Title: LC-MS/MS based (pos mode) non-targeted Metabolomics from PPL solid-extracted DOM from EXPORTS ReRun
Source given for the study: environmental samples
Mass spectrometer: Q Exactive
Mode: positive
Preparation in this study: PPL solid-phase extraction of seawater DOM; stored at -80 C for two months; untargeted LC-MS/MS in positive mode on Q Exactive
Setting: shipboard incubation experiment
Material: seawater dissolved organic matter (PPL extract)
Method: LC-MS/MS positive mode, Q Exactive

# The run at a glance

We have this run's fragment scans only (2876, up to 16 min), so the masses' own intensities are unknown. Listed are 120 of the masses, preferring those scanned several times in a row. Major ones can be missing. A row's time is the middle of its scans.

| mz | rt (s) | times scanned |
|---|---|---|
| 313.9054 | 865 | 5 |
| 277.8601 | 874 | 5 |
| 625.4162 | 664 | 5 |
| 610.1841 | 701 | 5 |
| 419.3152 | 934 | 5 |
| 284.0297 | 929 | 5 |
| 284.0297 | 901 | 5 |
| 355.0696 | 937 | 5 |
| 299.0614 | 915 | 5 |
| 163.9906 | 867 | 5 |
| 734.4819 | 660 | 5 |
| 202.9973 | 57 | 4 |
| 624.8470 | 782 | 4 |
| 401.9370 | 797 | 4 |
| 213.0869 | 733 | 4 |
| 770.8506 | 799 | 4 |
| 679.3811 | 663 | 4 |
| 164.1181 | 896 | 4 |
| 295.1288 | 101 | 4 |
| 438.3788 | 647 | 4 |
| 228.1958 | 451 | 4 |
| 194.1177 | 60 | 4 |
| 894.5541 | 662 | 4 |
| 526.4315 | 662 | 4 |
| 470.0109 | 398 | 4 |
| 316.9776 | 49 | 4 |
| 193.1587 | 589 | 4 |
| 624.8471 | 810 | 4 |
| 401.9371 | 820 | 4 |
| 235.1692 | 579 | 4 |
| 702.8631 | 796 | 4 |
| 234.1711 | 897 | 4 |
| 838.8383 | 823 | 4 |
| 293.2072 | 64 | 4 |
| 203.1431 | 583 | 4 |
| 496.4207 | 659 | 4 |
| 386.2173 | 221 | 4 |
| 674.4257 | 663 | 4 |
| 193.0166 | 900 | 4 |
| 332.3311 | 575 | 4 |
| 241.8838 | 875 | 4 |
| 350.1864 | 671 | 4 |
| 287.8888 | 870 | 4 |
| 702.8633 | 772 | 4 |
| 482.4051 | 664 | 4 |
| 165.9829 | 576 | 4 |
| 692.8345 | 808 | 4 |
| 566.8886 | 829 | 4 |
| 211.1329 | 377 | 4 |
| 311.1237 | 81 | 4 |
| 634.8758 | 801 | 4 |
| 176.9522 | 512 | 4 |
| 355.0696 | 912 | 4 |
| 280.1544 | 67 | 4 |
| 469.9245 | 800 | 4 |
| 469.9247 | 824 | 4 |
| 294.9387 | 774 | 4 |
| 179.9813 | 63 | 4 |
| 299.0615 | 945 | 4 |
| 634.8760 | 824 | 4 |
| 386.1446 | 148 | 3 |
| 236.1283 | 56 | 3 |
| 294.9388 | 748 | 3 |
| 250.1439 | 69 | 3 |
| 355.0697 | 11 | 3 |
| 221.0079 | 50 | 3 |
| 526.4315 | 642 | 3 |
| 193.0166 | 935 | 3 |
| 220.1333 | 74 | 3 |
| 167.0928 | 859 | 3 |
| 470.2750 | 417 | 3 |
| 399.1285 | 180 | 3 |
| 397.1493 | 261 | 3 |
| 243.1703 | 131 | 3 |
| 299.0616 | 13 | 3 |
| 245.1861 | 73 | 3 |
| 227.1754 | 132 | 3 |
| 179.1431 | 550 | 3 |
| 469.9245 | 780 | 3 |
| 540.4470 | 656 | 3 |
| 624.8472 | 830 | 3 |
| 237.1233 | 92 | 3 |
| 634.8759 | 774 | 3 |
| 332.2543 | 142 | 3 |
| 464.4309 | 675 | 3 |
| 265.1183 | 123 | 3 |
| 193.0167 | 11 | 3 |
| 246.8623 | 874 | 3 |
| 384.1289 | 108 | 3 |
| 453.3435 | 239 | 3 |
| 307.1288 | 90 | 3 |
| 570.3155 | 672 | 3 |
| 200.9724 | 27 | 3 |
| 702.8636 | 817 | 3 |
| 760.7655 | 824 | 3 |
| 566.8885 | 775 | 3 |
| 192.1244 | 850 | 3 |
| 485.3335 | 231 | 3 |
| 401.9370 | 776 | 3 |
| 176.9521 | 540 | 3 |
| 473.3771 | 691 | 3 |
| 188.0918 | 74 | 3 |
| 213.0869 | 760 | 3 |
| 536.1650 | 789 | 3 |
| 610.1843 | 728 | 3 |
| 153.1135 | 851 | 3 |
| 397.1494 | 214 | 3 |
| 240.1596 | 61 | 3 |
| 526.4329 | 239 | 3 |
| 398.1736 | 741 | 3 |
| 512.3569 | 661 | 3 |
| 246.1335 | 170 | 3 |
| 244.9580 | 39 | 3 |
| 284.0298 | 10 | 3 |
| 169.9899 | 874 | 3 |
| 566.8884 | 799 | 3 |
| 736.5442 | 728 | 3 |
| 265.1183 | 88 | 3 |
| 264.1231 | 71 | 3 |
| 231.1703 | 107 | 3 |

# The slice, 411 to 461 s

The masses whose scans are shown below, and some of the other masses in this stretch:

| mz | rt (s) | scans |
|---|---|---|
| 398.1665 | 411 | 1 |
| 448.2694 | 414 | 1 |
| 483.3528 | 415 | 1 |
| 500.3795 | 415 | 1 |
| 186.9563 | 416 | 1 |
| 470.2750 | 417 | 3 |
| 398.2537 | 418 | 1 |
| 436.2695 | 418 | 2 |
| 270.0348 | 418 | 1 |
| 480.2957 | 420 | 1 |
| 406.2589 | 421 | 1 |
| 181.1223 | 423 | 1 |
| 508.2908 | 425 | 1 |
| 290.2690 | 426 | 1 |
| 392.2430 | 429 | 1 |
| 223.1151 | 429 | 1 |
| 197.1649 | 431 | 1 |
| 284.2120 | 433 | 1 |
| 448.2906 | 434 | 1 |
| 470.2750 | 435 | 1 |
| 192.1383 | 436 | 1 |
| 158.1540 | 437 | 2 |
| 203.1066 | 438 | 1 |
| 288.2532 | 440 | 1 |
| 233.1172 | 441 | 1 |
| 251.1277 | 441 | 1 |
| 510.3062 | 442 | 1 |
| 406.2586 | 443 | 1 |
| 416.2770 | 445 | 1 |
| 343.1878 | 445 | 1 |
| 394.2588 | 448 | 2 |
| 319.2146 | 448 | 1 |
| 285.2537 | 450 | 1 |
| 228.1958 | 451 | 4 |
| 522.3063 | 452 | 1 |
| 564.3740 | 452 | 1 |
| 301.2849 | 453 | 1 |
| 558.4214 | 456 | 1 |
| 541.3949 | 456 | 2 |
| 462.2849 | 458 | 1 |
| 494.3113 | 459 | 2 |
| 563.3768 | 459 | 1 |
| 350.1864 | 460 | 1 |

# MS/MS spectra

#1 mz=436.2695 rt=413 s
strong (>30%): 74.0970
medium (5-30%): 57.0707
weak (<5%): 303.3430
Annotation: Ion formula probably C24H38NO6+. Another ion of the same compound would help confirm this. Estimated probability 0.68.
Assigned peaks: 57.0707 C4H9+; 74.0970 C4H12N+

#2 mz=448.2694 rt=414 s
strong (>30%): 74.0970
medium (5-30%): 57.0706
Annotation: Ion formula probably C25H38NO6+. Estimated probability 0.50.
Assigned peaks: 57.0706 C4H9+; 74.0970 C4H12N+

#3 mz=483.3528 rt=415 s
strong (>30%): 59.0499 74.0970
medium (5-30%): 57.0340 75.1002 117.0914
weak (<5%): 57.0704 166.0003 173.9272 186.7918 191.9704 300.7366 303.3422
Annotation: [M+H]+ of C24H50O9; probably PPG (8), CC(O)COC(C)COC(C)COC(C)COC(C)COC(C)COC(C)COC(C)CO or a near isomer. Estimated probability 0.78.
Assigned peaks: 57.0340 C3H5O+; 59.0499 C3H7O+; 117.0914 C6H13O2+
Candidates for C24H50O9 [M+H]+, with the chance of each: PPG (8), CC(O)COC(C)COC(C)COC(C)COC(C)COC(C)COC(C)COC(C)CO (43%); CC(O)COC(C)COC(C)COC(C)COCC(C)OCC(C)OCC(C)OCC(C)O (6%); none of these (51%)

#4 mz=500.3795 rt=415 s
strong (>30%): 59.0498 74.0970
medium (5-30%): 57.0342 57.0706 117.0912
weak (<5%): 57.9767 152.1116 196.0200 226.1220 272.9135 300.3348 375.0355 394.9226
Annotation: Comes out with scan 3, and together they fit one molecule, C24H50O9, as [M+H]+ there and [M+NH4]+ here. That would make the ion C24H54NO9+.
Assigned peaks: 57.0342 C3H5O+; 57.0706 C4H9+; 59.0498 C3H7O+; 117.0912 C6H13O2+

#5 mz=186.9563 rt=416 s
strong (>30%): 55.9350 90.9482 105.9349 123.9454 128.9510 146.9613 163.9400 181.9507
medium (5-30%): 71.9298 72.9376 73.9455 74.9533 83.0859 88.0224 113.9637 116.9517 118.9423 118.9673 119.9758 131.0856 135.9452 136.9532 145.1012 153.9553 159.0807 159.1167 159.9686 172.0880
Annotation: Likely inorganic or metal-containing ion. Estimated probability 0.80.

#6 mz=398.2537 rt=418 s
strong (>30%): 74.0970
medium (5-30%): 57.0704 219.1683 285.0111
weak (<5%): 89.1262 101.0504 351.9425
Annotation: Ion formula probably C21H36NO6+. Estimated probability 0.73.
Assigned peaks: 57.0704 C4H9+; 74.0970 C4H12N+

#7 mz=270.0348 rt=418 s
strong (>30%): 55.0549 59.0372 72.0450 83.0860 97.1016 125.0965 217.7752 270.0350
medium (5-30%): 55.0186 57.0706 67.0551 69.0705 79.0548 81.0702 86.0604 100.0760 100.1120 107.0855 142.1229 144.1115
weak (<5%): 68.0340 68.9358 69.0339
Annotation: By mass alone: 72.0450 C3H6NO+, 69.0705 C5H9+, 69.0339 C4H5O+. No confident formula. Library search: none.

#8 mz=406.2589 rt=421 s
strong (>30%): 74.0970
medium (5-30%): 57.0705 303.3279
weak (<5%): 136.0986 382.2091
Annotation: Ion formula probably C23H36NO5+. Estimated probability 0.57.
Assigned peaks: 57.0705 C4H9+; 74.0970 C4H12N+

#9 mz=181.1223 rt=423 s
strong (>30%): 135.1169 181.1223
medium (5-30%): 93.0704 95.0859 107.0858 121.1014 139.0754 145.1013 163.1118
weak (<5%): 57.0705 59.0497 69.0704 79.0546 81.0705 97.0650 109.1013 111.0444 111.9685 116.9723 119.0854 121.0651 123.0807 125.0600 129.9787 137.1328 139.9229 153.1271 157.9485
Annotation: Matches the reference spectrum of Dihydroactinidiolide. Formula C11H16O2, ion [M+H]+, structure C1CCC(C)(C)C2=CC(=O)OC12C.
Assigned peaks: 57.0705 C4H9+; 59.0497 C3H7O+; 69.0704 C5H9+; 79.0546 C6H7+; 81.0705 C6H9+; 93.0704 C7H9+; 95.0859 C7H11+; 97.0650 C6H9O+; 107.0858 C8H11+; 109.1013 C8H13+; 111.0444 C6H7O2+; 119.0854 C9H11+; 121.0651 C8H9O+; 121.1014 C9H13+; 123.0807 C8H11O+; 125.0600 C7H9O2+; 135.1169 C10H15+; 137.1328 C10H17+; 139.0754 C8H11O2+; 145.1013 C11H13+; 153.1271 C10H17O+; 163.1118 C11H15O+; 181.1223 C11H17O2+ precursor

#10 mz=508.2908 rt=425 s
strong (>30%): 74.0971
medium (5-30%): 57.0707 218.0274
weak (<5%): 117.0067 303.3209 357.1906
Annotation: Ion formula probably C27H42NO8+. This scan alone may not settle the call. Estimated probability 0.78.
Assigned peaks: 57.0707 C4H9+; 74.0971 C4H12N+

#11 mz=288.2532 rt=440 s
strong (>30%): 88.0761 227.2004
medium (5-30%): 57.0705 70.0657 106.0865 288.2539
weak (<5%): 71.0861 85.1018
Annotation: [M+H]+, C16H33NO3, CCCCCCCCCCCC(=O)N(CCO)CCO, Lauryl diethanolamide [level 2] Chain, branch and double-bond positions are not determined.
Assigned peaks: 70.0657 C4H8N+; 71.0861 C5H11+; 85.1018 C6H13+; 88.0761 C4H10NO+; 106.0865 C4H12NO2+; 227.2004 C14H27O2+; 288.2539 C16H34NO3+ precursor

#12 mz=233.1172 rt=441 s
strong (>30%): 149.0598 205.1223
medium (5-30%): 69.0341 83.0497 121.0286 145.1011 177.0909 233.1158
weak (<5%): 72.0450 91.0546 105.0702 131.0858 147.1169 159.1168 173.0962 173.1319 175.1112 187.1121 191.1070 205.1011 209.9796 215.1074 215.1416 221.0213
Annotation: Ion formula C14H17O3+; adduct and structure open. Estimated probability 1.00. Likely class: Organooxygen compounds.
Assigned peaks: 69.0341 C4H5O+; 83.0497 C5H7O+; 121.0286 C7H5O2+; 145.1011 C11H13+; 149.0598 C9H9O2+; 159.1168 C12H15+; 177.0909 C11H13O2+; 187.1121 C13H15O+; 205.1223 C13H17O2+; 233.1158 C14H17O3+ precursor

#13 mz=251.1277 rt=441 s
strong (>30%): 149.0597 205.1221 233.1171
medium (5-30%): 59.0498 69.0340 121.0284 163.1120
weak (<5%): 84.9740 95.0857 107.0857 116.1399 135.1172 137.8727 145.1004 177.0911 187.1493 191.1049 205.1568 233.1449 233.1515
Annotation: Likely formula C14H18O4 ([M+H]+, ion C14H19O4+). Estimated probability 0.97.
Assigned peaks: 59.0498 C3H7O+; 69.0340 C4H5O+; 95.0857 C7H11+; 107.0857 C8H11+; 121.0284 C7H5O2+; 149.0597 C9H9O2+; 163.1120 C11H15O+; 205.1221 C13H17O2+; 233.1171 C14H17O3+
Candidates for C14H18O4 [M+H]+, with the chance of each: 5-(4-ethoxyphenyl)-3-methyl-5-oxopentanoic acid, CCOc1ccc(C(=O)CC(C)CC(=O)O)cc1 (22%); 6-(4-ethoxyphenyl)-6-oxohexanoic acid, CCOc1ccc(C(=O)CCCCC(=O)O)cc1 (17%); none of these (61%)

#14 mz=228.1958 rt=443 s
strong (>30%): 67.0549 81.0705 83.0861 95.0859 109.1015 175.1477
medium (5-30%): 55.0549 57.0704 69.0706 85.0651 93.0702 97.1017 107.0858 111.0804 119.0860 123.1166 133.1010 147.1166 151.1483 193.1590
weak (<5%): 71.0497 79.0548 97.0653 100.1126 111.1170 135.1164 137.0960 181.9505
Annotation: Ion formula C13H26NO2+; adduct and structure open. Estimated probability 1.00.
Assigned peaks: 55.0549 C4H7+; 57.0704 C4H9+; 67.0549 C5H7+; 69.0706 C5H9+; 71.0497 C4H7O+; 79.0548 C6H7+; 81.0705 C6H9+; 83.0861 C6H11+; 85.0651 C5H9O+; 93.0702 C7H9+; 95.0859 C7H11+; 97.0653 C6H9O+; 97.1017 C7H13+; 100.1126 C6H14N+; 107.0858 C8H11+; 109.1015 C8H13+; 111.0804 C7H11O+; 111.1170 C8H15+; 119.0860 C9H11+; 123.1166 C9H15+; 133.1010 C10H13+; 135.1164 C10H15+; 147.1166 C11H15+; 151.1483 C11H19+; 175.1477 C13H19+; 193.1590 C13H21O+

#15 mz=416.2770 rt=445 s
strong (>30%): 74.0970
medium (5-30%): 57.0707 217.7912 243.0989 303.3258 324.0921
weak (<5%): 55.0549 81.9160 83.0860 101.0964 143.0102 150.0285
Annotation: Ion formula C18H43NO7P+; adduct and structure open. Estimated probability 0.99. Likely class: Organic phosphoric acids and derivatives.
Assigned peaks: 57.0707 C4H9+; 83.0860 C6H11+; 143.0102 C2H8O5P+; 243.0989 C8H20O6P+

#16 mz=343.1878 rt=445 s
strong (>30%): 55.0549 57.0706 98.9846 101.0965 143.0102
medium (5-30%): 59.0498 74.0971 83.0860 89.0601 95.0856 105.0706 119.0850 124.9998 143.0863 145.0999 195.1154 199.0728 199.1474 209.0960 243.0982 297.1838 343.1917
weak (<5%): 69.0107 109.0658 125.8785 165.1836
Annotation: Likely formula C14H31O7P ([M+H]+, ion C14H32O7P+). Estimated probability 0.97. Likely class: Organic phosphoric acids and derivatives.
Assigned peaks: 55.0549 C4H7+; 57.0706 C4H9+; 59.0498 C3H7O+; 83.0860 C6H11+; 89.0601 C4H9O2+; 95.0856 C7H11+; 98.9846 H4O4P+; 101.0965 C6H13O+; 105.0706 C8H9+; 109.0658 C7H9O+; 119.0850 C9H11+; 124.9998 C2H6O4P+; 143.0102 C2H8O5P+; 143.0863 C11H11+; 195.1154 C8H20O3P+; 199.0728 C6H16O5P+; 297.1838 C13H30O5P+; 343.1917 C14H32O7P+ precursor
Candidates for C14H31O7P [M+H]+, with the chance of each: bis(2-butoxyethyl) 2-hydroxyethyl phosphate, CCCCOCCOP(=O)(OCCO)OCCOCCCC (24%); CCCCOCCOCCOP(=O)(O)OCCOCCCC (in silico) (5%); none of these (71%)

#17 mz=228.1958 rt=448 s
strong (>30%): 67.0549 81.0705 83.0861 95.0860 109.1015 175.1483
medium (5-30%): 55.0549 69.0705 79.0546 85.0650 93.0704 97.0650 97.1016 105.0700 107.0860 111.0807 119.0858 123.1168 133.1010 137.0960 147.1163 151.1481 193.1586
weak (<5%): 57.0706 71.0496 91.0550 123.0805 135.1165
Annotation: Ion formula C13H26NO2+; adduct and structure open. Estimated probability 1.00.
Assigned peaks: 55.0549 C4H7+; 57.0706 C4H9+; 67.0549 C5H7+; 69.0705 C5H9+; 71.0496 C4H7O+; 79.0546 C6H7+; 81.0705 C6H9+; 83.0861 C6H11+; 85.0650 C5H9O+; 93.0704 C7H9+; 95.0860 C7H11+; 97.0650 C6H9O+; 97.1016 C7H13+; 105.0700 C8H9+; 107.0860 C8H11+; 109.1015 C8H13+; 111.0807 C7H11O+; 119.0858 C9H11+; 123.0805 C8H11O+; 123.1168 C9H15+; 133.1010 C10H13+; 147.1163 C11H15+; 151.1481 C11H19+; 175.1483 C13H19+; 193.1586 C13H21O+

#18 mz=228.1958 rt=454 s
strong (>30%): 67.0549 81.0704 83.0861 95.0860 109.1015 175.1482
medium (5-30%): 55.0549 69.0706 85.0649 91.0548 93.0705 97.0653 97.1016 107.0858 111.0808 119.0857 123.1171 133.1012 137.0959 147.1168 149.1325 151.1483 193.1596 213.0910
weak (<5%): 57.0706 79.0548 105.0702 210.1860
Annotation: Ion formula C13H26NO2+; adduct and structure open. Estimated probability 1.00. Likely class: Fatty Acyls.
Assigned peaks: 55.0549 C4H7+; 57.0706 C4H9+; 67.0549 C5H7+; 69.0706 C5H9+; 79.0548 C6H7+; 81.0704 C6H9+; 83.0861 C6H11+; 85.0649 C5H9O+; 91.0548 C7H7+; 93.0705 C7H9+; 95.0860 C7H11+; 97.0653 C6H9O+; 97.1016 C7H13+; 105.0702 C8H9+; 107.0858 C8H11+; 109.1015 C8H13+; 111.0808 C7H11O+; 119.0857 C9H11+; 123.1171 C9H15+; 133.1012 C10H13+; 147.1168 C11H15+; 149.1325 C11H17+; 151.1483 C11H19+; 175.1482 C13H19+; 193.1596 C13H21O+; 210.1860 C13H24NO+

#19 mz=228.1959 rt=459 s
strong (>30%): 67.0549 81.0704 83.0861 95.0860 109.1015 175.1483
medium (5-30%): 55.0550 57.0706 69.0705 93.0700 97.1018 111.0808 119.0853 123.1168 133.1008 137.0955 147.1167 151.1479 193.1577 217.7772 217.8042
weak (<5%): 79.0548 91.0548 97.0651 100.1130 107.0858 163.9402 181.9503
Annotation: Ion formula C13H26NO2+; adduct and structure open. Estimated probability 1.00.
Assigned peaks: 55.0550 C4H7+; 57.0706 C4H9+; 67.0549 C5H7+; 69.0705 C5H9+; 79.0548 C6H7+; 81.0704 C6H9+; 83.0861 C6H11+; 91.0548 C7H7+; 93.0700 C7H9+; 95.0860 C7H11+; 97.0651 C6H9O+; 97.1018 C7H13+; 107.0858 C8H11+; 109.1015 C8H13+; 111.0808 C7H11O+; 119.0853 C9H11+; 123.1168 C9H15+; 133.1008 C10H13+; 147.1167 C11H15+; 151.1479 C11H19+; 175.1483 C13H19+

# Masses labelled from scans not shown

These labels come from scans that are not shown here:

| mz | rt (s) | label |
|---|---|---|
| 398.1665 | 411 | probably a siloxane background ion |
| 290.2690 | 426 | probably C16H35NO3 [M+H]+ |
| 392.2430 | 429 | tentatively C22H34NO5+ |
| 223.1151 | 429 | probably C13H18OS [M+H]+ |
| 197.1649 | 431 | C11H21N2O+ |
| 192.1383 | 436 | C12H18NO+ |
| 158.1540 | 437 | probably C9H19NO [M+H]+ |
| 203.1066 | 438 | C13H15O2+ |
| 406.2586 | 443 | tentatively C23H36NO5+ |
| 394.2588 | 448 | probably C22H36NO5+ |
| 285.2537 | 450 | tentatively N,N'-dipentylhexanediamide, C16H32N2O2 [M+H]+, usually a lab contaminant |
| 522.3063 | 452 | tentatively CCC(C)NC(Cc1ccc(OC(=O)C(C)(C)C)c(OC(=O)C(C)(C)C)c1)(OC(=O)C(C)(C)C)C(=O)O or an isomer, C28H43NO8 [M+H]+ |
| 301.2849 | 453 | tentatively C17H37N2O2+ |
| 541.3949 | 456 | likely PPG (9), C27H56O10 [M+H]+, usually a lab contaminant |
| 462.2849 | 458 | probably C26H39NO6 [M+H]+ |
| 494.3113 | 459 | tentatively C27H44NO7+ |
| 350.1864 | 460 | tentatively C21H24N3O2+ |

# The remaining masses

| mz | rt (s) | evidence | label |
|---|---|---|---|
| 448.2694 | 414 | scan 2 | tentatively C25H38NO6+ |
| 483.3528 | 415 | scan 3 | likely PPG (8) or an isomer, C24H50O9 [M+H]+, usually a lab contaminant |
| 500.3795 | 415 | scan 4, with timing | probably [M+NH4]+ of the molecule that gives 483.3528 (likely PPG (8) or an isomer), usually a lab contaminant |
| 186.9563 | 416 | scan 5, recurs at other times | probably an inorganic or metal-containing ion (perhaps background, or a peak's tail) |
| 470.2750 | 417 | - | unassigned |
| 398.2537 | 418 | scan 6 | tentatively C21H36NO6+ |
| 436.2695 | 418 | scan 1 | tentatively C24H38NO6+ |
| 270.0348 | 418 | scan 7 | unassigned |
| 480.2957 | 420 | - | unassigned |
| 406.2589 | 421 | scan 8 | tentatively C23H36NO5+ |
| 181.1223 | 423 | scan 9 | putatively Dihydroactinidiolide, C11H16O2 [M+H]+ |
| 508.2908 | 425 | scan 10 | tentatively C27H42NO8+ |
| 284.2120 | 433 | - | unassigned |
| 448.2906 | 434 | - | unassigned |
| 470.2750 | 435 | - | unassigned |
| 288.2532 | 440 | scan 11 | putatively Lauryl diethanolamide or an isomer, C16H33NO3 [M+H]+, usually a lab contaminant |
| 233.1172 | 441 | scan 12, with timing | probably [M+H-H2O]+ of the molecule that gives 251.1277 (C14H18O4) |
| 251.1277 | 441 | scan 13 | probably C14H18O4 [M+H]+ |
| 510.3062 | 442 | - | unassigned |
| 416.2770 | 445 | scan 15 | C18H43NO7P+ |
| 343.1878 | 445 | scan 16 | probably C14H31O7P [M+H]+ |
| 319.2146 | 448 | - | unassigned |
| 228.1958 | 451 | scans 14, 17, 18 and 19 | C13H26NO2+ |
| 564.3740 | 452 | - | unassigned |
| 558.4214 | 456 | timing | probably [M+NH4]+ of the molecule that gives 541.3949 (likely PPG (9)), usually a lab contaminant |
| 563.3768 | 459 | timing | probably [M+Na]+ of the molecule that gives 541.3949 (likely PPG (9)), usually a lab contaminant |

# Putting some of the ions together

- At 415 s, 2 masses probably come from one molecule, likely PPG (8) or an isomer (C24H50O9), usually a lab contaminant: 483.3528 [M+H]+ and 500.3795 [M+NH4]+.
- At 441 s, 2 masses probably come from one molecule, C14H18O4: 251.1277 [M+H]+ and 233.1172 [M+H-H2O]+.
- At 456 s, 3 masses probably come from one molecule, likely PPG (9) (C27H56O10), usually a lab contaminant: 541.3949 [M+H]+, 563.3768 [M+Na]+ and 558.4214 [M+NH4]+.